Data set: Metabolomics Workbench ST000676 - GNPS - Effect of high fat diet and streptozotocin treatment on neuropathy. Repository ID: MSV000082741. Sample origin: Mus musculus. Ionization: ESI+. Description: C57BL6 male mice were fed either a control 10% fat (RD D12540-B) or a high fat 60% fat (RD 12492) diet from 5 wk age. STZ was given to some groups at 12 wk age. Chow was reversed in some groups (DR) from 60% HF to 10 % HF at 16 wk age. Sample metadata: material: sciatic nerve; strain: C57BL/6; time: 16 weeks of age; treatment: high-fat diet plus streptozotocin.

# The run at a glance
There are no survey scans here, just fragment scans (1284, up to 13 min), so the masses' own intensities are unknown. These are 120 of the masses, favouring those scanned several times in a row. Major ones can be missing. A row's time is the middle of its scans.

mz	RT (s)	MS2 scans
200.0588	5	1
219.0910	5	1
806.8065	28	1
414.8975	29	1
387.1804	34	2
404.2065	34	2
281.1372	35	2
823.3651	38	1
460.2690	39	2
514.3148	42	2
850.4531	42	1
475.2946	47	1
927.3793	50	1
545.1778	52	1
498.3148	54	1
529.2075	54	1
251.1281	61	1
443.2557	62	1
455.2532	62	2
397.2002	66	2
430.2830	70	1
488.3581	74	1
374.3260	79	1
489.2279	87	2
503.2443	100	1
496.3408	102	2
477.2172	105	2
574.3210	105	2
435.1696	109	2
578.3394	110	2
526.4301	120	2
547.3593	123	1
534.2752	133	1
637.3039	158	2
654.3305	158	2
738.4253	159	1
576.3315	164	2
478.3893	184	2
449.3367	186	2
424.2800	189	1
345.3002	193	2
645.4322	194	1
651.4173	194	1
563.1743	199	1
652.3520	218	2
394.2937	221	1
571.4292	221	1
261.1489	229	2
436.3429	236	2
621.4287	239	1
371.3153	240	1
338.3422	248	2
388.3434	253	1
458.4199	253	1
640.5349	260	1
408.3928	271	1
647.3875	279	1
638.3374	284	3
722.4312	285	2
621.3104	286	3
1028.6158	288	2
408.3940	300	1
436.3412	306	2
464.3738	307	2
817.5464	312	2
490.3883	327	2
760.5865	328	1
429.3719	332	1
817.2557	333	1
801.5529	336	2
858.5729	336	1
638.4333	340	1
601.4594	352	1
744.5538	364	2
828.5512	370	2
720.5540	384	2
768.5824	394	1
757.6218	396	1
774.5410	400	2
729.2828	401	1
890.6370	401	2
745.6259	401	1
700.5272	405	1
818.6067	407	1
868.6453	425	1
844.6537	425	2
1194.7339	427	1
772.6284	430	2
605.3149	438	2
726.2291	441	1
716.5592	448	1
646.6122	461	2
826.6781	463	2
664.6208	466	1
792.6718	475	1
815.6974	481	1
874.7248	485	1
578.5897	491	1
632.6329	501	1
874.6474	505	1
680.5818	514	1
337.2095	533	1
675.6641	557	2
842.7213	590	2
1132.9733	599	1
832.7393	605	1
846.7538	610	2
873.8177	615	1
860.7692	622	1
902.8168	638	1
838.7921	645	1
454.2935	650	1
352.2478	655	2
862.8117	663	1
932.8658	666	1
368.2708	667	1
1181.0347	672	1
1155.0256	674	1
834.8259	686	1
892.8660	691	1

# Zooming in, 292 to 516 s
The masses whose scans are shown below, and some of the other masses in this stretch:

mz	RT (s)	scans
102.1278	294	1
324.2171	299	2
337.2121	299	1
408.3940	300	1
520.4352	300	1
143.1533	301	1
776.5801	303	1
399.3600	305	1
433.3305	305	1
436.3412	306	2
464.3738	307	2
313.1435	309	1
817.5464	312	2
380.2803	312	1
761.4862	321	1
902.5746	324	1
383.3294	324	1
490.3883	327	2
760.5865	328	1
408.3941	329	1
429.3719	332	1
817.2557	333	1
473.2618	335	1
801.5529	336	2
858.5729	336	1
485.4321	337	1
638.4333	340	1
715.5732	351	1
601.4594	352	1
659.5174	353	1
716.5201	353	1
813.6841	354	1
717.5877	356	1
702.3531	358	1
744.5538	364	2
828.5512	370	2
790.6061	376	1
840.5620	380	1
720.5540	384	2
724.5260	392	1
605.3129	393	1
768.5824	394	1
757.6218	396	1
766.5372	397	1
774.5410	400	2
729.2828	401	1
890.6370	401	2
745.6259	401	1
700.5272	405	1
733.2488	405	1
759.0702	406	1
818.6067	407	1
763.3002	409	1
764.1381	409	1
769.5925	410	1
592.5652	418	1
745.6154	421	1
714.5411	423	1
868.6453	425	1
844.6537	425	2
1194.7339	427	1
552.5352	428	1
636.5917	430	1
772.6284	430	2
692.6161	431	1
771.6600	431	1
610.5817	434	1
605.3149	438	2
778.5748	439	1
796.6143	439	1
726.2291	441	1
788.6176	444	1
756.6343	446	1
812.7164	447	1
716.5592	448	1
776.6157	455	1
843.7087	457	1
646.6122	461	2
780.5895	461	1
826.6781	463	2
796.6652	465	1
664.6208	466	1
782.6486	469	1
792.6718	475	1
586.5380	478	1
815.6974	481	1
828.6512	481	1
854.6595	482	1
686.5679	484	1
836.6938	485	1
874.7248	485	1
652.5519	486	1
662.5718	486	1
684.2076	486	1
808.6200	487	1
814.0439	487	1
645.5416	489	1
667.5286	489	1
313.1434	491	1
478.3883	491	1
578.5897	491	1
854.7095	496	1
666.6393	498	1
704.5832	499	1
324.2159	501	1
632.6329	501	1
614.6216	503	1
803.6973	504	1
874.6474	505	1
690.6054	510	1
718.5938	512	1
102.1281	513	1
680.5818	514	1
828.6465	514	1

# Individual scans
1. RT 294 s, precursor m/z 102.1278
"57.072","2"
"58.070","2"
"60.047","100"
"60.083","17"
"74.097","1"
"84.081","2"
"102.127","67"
Tentative composition C6H16N+.

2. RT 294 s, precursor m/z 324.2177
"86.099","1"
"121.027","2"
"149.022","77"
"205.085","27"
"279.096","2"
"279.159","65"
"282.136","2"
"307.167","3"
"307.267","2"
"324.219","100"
Composition C18H30NO4+; not identified further. A better scan would help confirm this.

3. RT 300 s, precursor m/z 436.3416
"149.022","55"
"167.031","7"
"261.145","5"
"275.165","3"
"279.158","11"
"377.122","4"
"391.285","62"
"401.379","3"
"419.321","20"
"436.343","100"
Likely formula C26H42O4 ([M+NH4]+, ion C26H46NO4+). Estimated probability 0.88. Likely class: Benzene and substituted derivatives. A better scan would help confirm this.
Fragment ions:
- 149.022: C8H5O3+
- 279.158: C16H23O4+ (C10H23N lost)
- 391.285: C24H39O4+ (C2H7N lost)
- 436.343: precursor

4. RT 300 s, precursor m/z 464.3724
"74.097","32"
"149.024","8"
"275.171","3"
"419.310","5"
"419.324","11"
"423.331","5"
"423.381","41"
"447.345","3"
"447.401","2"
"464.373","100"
Tentative composition C28H50NO4+.

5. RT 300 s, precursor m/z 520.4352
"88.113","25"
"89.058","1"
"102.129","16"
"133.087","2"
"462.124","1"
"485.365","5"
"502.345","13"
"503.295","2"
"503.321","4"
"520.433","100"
Low-mass fragments fit 102.129 C6H16N+, 88.113 C5H14N+. Formula: undetermined. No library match.

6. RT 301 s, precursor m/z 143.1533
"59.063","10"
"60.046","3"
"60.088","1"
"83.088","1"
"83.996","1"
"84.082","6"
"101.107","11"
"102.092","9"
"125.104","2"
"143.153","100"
Tentative composition C8H19N2+. A better scan would help confirm this.

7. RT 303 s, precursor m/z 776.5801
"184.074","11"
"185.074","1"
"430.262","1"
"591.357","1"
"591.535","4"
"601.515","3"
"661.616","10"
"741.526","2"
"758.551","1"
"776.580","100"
Tentative composition C42H83NO9P+. A better scan would help confirm this. Estimated probability 0.64.
Fragment ions:
- 184.074: C5H15NO4P+
- 591.535: C38H71O4+ (C4H12NO5P lost)
- 601.515: C39H69O4+
- 776.580: precursor

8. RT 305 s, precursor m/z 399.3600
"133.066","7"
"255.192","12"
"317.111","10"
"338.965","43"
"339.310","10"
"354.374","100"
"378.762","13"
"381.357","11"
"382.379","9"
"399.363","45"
Tentative composition C28H47O+. A better scan would help confirm this.

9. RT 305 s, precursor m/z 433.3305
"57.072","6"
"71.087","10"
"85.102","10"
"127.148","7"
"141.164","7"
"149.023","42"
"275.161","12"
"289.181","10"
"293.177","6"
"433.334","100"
Likely formula C27H44O4 ([M+H]+, ion C27H45O4+). A better scan would help confirm this. Estimated probability 0.92.
Fragment ions:
- 85.102: C6H13+
- 127.148: C9H19+
- 141.164: C10H21+
- 149.023: C8H5O3+
- 289.181: C18H25O3+ (C9H20O lost)
- 433.334: precursor

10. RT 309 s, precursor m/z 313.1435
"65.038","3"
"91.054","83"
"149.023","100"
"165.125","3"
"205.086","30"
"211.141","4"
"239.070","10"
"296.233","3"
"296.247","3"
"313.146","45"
[M+H]+ of C19H20O4; probably Benzyl butyl phthalate, CCCCOC(=O)c1ccccc1C(=O)OCc1ccccc1 or a near isomer. Estimated probability 0.72. Likely class: Benzene and substituted derivatives.
Fragment ions:
- 91.054: C7H7+
- 149.023: C8H5O3+ (C11H16O lost)
- 205.086: C12H13O3+ (C7H8O lost)
- 239.070: C15H11O3+ (C4H10O lost)
- 313.146: precursor

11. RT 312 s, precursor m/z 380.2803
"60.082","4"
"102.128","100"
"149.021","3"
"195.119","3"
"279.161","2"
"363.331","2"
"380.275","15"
Low-mass fragments fit 102.128 C6H16N+. Formula: undetermined. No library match.

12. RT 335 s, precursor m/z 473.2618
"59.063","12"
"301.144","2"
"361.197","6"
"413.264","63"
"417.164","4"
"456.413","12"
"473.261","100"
Tentative formulas, best first: C30H37N2OS+, score 0.08. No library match.

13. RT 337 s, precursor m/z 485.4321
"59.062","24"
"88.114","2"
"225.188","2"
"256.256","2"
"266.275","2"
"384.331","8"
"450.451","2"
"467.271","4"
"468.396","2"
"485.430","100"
Composition C28H57N2O4+; not identified further. This ion alone may not settle the call.

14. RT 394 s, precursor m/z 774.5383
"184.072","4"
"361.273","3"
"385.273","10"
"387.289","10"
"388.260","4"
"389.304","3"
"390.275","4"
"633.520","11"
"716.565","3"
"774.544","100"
Composition C45H77NO7P+; not identified further. Estimated probability 0.98. Likely class: Glycerophospholipids.
Fragment ions:
- 184.072: C5H15NO4P+
- 361.273: C23H37O3+
- 387.289: C25H39O3+
- 388.260: C20H39NO4P+
- 389.304: C25H41O3+
- 390.275: C20H41NO4P+
- 774.544: precursor

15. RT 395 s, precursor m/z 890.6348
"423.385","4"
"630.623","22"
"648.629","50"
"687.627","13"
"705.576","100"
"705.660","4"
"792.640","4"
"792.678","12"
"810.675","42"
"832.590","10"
Likely formula C48H91NO11S ([M+H]+, ion C48H92NO11S+). Estimated probability 0.95. Likely class: Sphingolipids.
Fragment ions:
- 648.629: C42H82NO3+
- 810.675: C48H92NO8+ (SO3 lost)
- 832.590: C45H86NO10S+ (C3H6O lost)

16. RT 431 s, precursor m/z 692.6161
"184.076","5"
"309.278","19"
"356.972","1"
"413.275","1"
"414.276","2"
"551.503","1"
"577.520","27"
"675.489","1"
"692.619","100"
Tentative formulas, best first: C43H82NO5+, score 0.49. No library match.

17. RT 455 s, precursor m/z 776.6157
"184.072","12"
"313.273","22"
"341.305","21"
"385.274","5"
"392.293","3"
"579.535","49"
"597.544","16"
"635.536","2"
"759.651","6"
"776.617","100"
Composition C43H87NO8P+; not identified further. Estimated probability 0.92. Likely class: Glycerophospholipids.
Fragment ions:
- 184.072: C5H15NO4P+
- 313.273: C19H37O3+
- 341.305: C21H41O3+
- 385.274: C25H37O3+
- 579.535: C37H71O4+ (C6H16NO4P lost)
- 597.544: C37H73O5+ (C6H14NO3P lost)
- 776.617: precursor

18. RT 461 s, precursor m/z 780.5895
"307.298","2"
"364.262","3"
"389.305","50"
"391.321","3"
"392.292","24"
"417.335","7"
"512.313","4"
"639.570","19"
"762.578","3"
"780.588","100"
A weak lead: PE O-40:5, C45H82NO7P, [M+H]+. Estimated probability 0.52.
Fragment ions:
- 389.305: C25H41O3+
- 391.321: C25H43O3+
- 417.335: C27H45O3+
- 512.313: C27H47NO6P+
- 639.570: C43H75O3+ (C2H8NO4P lost)
- 762.578: C45H81NO6P+ (H2O lost)
- 780.588: precursor

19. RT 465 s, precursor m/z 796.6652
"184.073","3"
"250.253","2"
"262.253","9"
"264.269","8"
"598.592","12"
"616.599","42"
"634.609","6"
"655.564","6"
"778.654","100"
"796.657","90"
Losses from the precursor: H2O to 778.654, C6H12O6 to 616.599. Formula: undetermined. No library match.

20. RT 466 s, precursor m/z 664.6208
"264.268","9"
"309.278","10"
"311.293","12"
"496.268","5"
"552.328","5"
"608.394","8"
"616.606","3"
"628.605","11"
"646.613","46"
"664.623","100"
A weak lead: Cer 42:2;O3, C42H81NO4, [M+H]+. Estimated probability 0.61.
Fragment ions:
- 264.268: C18H34N+
- 309.278: C20H37O2+
- 311.293: C20H39O2+
- 628.605: C42H78NO2+ (2 H2O lost)
- 646.613: C42H80NO3+ (H2O lost)
- 664.623: precursor

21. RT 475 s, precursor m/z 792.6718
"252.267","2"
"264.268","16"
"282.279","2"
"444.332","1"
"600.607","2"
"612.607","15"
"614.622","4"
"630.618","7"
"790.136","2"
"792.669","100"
A weak lead: HexCer 42:2;O2, C48H91NO8, [M+H-H2O]+. Estimated probability 0.60.
Fragment ions:
- 252.267: C17H34N+
- 264.268: C18H34N+
- 282.279: C18H36NO+
- 600.607: C41H78NO+ (C7H12O6 lost)
- 612.607: C42H78NO+ (C6H12O6 lost)
- 614.622: C42H80NO+ (C6H10O6 lost)
- 630.618: C42H80NO2+ (C6H10O5 lost)
- 792.669: precursor

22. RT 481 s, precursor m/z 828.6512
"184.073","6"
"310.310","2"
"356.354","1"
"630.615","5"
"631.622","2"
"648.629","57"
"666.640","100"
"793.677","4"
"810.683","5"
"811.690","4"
Tentative composition C47H91NO8P+. A better scan would help confirm this. Estimated probability 0.62.
Fragment ions:
- 184.073: C5H15NO4P+
- 630.615: C42H80NO2+ (C5H11O6P lost)
- 648.629: C42H82NO3+ (C5H9O5P lost)
- 666.640: C42H84NO4+ (C5H7O4P lost)

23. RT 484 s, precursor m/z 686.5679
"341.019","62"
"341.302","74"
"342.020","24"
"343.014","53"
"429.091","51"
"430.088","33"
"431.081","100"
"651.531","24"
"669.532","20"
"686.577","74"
Tentative composition C43H76NO5+. A better scan would help confirm this.

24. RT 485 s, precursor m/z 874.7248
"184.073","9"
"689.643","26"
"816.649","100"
Probably PC 42:0, C50H100NO8P, as [M+H]+. Estimated probability 0.78.
Fragment ions:
- 184.073: C5H15NO4P+
- 689.643: C45H85O4+
- 816.649: C46H91NO8P+ (C4H10 lost)

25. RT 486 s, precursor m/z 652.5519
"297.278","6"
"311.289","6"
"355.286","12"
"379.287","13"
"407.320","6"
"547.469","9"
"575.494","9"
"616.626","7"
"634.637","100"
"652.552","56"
Tentative composition C39H74NO6+. A better scan would help confirm this.

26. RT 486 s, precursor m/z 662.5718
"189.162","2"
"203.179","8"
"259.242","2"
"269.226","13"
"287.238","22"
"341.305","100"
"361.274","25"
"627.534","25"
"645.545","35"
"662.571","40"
Lipid: DG 18:0_20:4 (C41H72O5, [M+NH4]+).
Fragment ions:
- 203.179: C15H23+
- 269.226: C20H29+
- 287.238: C20H31O+
- 341.305: C21H41O3+
- 361.274: C23H37O3+
- 627.534: C41H71O4+ (H2O + NH3 lost)
- 645.545: C41H73O5+ (NH3 lost)
- 662.571: precursor

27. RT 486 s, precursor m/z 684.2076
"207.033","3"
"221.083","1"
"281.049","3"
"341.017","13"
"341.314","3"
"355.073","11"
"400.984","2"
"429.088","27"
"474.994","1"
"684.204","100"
Likely siloxane background ion. Estimated probability 0.95.

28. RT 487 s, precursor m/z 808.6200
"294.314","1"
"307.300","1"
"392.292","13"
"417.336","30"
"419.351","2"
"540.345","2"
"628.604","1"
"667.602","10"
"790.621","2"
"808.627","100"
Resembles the [M+H]+ spectrum of PE O-40:5 (m/z 780.5902); the precursor differs by +C2H4. That gives C47H86NO7P ([M+H]+). The scaffold is a hypothesis.
Fragment ions:
- 294.314: C20H40N+
- 307.300: C21H39O+
- 417.336: C27H45O3+
- 419.351: C27H47O3+
- 540.345: C29H51NO6P+
- 667.602: C45H79O3+ (C2H8NO4P lost)
- 808.627: precursor

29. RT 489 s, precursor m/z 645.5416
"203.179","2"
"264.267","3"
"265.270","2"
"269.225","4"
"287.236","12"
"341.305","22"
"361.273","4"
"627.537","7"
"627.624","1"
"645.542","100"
Appears at about the same time as scan 26, and the two masses fit one molecule, C41H72O5, as [M+NH4]+ there and [M+H]+ here. The ion is then C41H73O5+.
Fragment ions:
- 203.179: C15H23+
- 269.225: C20H29+
- 287.236: C20H31O+
- 341.305: C21H41O3+
- 361.273: C23H37O3+
- 627.537: C41H71O4+ (H2O lost)
- 645.542: precursor

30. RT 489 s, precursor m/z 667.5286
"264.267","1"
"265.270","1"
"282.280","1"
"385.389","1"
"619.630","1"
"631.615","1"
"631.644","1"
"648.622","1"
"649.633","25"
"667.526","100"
Appears at about the same time as scan 26, and the two masses fit one molecule, C41H72O5, as [M+NH4]+ there and [M+Na]+ here. The ion is then C41H72NaO5+.

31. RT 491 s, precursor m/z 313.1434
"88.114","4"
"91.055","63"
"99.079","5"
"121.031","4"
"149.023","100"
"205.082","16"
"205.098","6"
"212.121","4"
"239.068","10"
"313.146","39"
[M+H]+ of C19H20O4; probably Benzyl butyl phthalate, CCCCOC(=O)c1ccccc1C(=O)OCc1ccccc1 or a near isomer. Estimated probability 0.80. Likely class: Benzene and substituted derivatives. A better scan would help confirm this.
Fragment ions:
- 149.023: C8H5O3+ (C11H16O lost)
- 313.146: precursor

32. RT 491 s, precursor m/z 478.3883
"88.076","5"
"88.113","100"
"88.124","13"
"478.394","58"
Tentative composition C29H52NO4+. Estimated probability 0.81.
Fragment ions:
- 88.076: C4H10NO+
- 88.113: C5H14N+
- 478.394: precursor

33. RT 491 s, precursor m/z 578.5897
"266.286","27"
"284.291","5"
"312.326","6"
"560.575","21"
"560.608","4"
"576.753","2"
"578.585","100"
Tentative composition C38H76NO2+. This ion alone may not settle the call.

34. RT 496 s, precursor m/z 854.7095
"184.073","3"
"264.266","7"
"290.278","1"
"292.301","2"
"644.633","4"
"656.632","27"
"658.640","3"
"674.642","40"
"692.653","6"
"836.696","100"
A weak lead: HexCer 44:2;O3, C50H95NO9, [M+H]+. Estimated probability 0.51.
Fragment ions:
- 644.633: C43H82NO2+
- 656.632: C44H82NO2+ (C6H14O7 lost)
- 674.642: C44H84NO3+ (C6H12O6 lost)
- 692.653: C44H86NO4+ (C6H10O5 lost)
- 836.696: C50H94NO8+ (H2O lost)

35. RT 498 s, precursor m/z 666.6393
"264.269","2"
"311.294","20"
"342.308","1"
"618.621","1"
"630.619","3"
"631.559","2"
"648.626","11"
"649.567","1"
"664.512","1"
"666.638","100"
Likely formula C42H83NO4 ([M+H]+, ion C42H84NO4+). Estimated probability 0.93. Likely class: Sphingolipids.
Fragment ions:
- 264.269: C18H34N+
- 311.294: C20H39O2+
- 630.619: C42H80NO2+ (2 H2O lost)
- 648.626: C42H82NO3+ (H2O lost)
- 666.638: precursor

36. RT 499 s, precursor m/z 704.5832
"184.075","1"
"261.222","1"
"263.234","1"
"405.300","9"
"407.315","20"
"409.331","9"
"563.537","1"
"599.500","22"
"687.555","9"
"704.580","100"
Likely formula C43H74O6 ([M+NH4]+, ion C43H78NO6+). Estimated probability 0.98. Likely class: Glycerolipids.
Fragment ions:
- 184.075: C12H10NO+
- 261.222: C18H29O+
- 405.300: C25H41O4+
- 407.315: C25H43O4+
- 409.331: C25H45O4+
- 563.537: C37H71O3+ (C6H7NO3 lost)
- 599.500: C39H67O4+ (C4H11NO2 lost)
- 687.555: C43H75O6+ (NH3 lost)
- 704.580: precursor

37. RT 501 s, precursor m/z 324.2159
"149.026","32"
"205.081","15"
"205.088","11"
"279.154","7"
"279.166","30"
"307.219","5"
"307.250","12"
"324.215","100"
Composition C18H30NO4+; not identified further. A better scan would help confirm this.

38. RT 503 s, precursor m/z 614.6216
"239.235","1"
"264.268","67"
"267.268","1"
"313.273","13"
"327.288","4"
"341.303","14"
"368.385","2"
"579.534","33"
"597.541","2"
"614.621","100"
A weak lead: Cer 42:1;O2, C42H83NO3, [M+H-2H2O]+. Estimated probability 0.62.
Fragment ions:
- 264.268: C18H34N+
- 614.621: precursor

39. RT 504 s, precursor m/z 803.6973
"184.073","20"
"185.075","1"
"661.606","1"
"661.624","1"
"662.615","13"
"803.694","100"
Fragments are those of a sphingomyelin. Mass fits SM 41:0;O2, C46H95N2O6P, as [M+H]+.
Fragment ions:
- 184.073: C5H15NO4P+
- 661.624: C40H86O4P+ (C6H10N2O2 lost)
- 803.694: precursor

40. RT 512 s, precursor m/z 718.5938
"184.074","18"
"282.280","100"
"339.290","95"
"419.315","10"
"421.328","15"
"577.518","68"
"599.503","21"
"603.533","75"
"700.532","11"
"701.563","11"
Tentative composition C44H80NO6+. Estimated probability 0.84.
Fragment ions:
- 282.280: C18H36NO+
- 339.290: C21H39O3+
- 419.315: C26H43O4+
- 421.328: C26H45O4+
- 577.518: C37H69O4+ (C7H11NO2 lost)
- 599.503: C39H67O4+ (C5H13NO2 lost)
- 603.533: C39H71O4+ (C5H9NO2 lost)

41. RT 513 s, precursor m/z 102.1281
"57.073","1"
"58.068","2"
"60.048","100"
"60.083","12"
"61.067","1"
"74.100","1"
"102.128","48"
Tentative composition C6H16N+.

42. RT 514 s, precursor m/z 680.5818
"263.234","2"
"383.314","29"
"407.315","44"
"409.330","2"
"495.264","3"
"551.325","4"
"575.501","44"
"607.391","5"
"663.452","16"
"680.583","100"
Tentative composition C41H78NO6+.
Fragment ions:
- 383.314: C23H43O4+
- 407.315: C25H43O4+
- 409.330: C25H45O4+
- 575.501: C37H67O4+ (C4H11NO2 lost)
- 680.583: precursor

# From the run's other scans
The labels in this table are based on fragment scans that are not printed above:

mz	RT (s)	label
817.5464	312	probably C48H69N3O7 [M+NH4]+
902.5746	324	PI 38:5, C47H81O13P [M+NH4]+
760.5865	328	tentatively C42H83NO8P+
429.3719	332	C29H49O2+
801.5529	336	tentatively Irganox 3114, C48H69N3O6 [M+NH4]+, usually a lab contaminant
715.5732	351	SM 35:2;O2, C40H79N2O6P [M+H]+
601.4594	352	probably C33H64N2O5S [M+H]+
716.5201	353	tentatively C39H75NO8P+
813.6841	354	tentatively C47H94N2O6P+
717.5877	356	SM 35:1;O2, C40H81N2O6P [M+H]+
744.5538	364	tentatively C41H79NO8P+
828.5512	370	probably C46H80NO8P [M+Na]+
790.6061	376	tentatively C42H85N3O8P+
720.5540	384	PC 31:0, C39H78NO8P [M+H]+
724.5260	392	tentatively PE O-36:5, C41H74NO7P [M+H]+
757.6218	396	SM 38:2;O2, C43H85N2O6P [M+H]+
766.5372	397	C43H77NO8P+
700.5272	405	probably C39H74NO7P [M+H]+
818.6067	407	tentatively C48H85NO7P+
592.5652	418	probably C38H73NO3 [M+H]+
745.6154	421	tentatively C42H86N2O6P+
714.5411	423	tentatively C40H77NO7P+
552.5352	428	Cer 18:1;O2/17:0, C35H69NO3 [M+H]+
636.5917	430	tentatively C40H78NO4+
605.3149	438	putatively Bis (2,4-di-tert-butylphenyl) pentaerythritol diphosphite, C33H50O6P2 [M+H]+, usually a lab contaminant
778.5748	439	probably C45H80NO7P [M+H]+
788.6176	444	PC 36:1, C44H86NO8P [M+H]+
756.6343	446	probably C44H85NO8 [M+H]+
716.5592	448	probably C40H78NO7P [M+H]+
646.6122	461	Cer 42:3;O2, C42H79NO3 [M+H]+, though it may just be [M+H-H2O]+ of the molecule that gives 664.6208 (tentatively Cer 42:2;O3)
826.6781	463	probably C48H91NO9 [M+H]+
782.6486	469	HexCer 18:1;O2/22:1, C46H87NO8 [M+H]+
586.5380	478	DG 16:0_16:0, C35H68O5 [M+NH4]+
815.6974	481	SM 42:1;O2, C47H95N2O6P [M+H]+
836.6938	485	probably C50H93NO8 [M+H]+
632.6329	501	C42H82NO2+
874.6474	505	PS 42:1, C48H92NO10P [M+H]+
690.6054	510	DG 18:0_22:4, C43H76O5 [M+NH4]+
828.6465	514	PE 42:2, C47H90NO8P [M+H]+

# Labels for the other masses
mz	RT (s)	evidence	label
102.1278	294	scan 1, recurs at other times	tentatively C6H16N+ (perhaps background, or a peak's tail)
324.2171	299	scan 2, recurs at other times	probably C18H30NO4+ (perhaps background, or a peak's tail)
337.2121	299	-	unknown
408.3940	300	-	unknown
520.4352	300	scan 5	unknown
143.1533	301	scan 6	tentatively C8H19N2+
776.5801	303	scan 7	tentatively C42H83NO9P+
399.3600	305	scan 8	tentatively C28H47O+
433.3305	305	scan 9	probably C27H44O4 [M+H]+
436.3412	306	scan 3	probably C26H42O4 [M+NH4]+
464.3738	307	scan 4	tentatively C28H50NO4+
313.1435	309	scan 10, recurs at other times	likely Benzyl butyl phthalate or an isomer, C19H20O4 [M+H]+, usually a lab contaminant (perhaps background, or a peak's tail)
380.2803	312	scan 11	unknown
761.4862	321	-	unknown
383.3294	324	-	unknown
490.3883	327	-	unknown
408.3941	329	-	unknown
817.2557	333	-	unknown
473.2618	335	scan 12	unknown
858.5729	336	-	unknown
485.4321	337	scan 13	probably C28H57N2O4+
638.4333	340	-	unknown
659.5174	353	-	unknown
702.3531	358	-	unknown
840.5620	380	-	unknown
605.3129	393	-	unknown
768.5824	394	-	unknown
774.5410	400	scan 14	C45H77NO7P+
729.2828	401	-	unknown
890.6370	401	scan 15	probably C48H91NO11S [M+H]+
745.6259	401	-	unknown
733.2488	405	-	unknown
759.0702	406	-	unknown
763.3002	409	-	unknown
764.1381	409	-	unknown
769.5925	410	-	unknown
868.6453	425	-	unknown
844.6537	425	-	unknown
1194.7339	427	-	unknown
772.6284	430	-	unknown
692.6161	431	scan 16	unknown
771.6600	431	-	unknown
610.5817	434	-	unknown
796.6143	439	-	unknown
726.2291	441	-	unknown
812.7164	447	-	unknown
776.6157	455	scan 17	C43H87NO8P+
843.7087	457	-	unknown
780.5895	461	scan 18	tentatively PE O-40:5, C45H82NO7P [M+H]+
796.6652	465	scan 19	unknown
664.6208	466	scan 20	tentatively Cer 42:2;O3, C42H81NO4 [M+H]+
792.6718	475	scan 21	tentatively HexCer 42:2;O2, C48H91NO8 [M+H-H2O]+
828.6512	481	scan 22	tentatively C47H91NO8P+
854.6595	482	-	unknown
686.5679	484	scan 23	tentatively C43H76NO5+
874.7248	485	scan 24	likely PC 42:0, C50H100NO8P [M+H]+
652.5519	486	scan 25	tentatively C39H74NO6+
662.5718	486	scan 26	DG 18:0_20:4, C41H72O5 [M+NH4]+
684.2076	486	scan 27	probably a siloxane background ion
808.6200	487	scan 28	probably C47H86NO7P [M+H]+
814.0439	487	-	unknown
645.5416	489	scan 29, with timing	probably [M+H]+ of the molecule that gives 662.5718 (DG 18:0_20:4)
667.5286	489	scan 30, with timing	probably [M+Na]+ of the molecule that gives 662.5718 (DG 18:0_20:4)
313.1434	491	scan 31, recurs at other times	likely Benzyl butyl phthalate or an isomer, C19H20O4 [M+H]+, usually a lab contaminant (perhaps background, or a peak's tail)
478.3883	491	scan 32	tentatively C29H52NO4+
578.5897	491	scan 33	tentatively C38H76NO2+
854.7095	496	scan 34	tentatively HexCer 44:2;O3, C50H95NO9 [M+H]+
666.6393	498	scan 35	probably C42H83NO4 [M+H]+
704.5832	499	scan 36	probably C43H74O6 [M+NH4]+
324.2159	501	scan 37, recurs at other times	probably C18H30NO4+ (perhaps background, or a peak's tail)
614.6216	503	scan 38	tentatively Cer 42:1;O2, C42H83NO3 [M+H-2H2O]+
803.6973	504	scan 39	SM 41:0;O2, C46H95N2O6P [M+H]+
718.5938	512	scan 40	tentatively C44H80NO6+
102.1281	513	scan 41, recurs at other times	tentatively C6H16N+ (perhaps background, or a peak's tail)
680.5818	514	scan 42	tentatively C41H78NO6+

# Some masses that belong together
- At 486 s, 3 masses probably come from one molecule, DG 18:0_20:4 (C41H72O5): 662.5718 [M+NH4]+, 645.5416 [M+H]+ and 667.5286 [M+Na]+.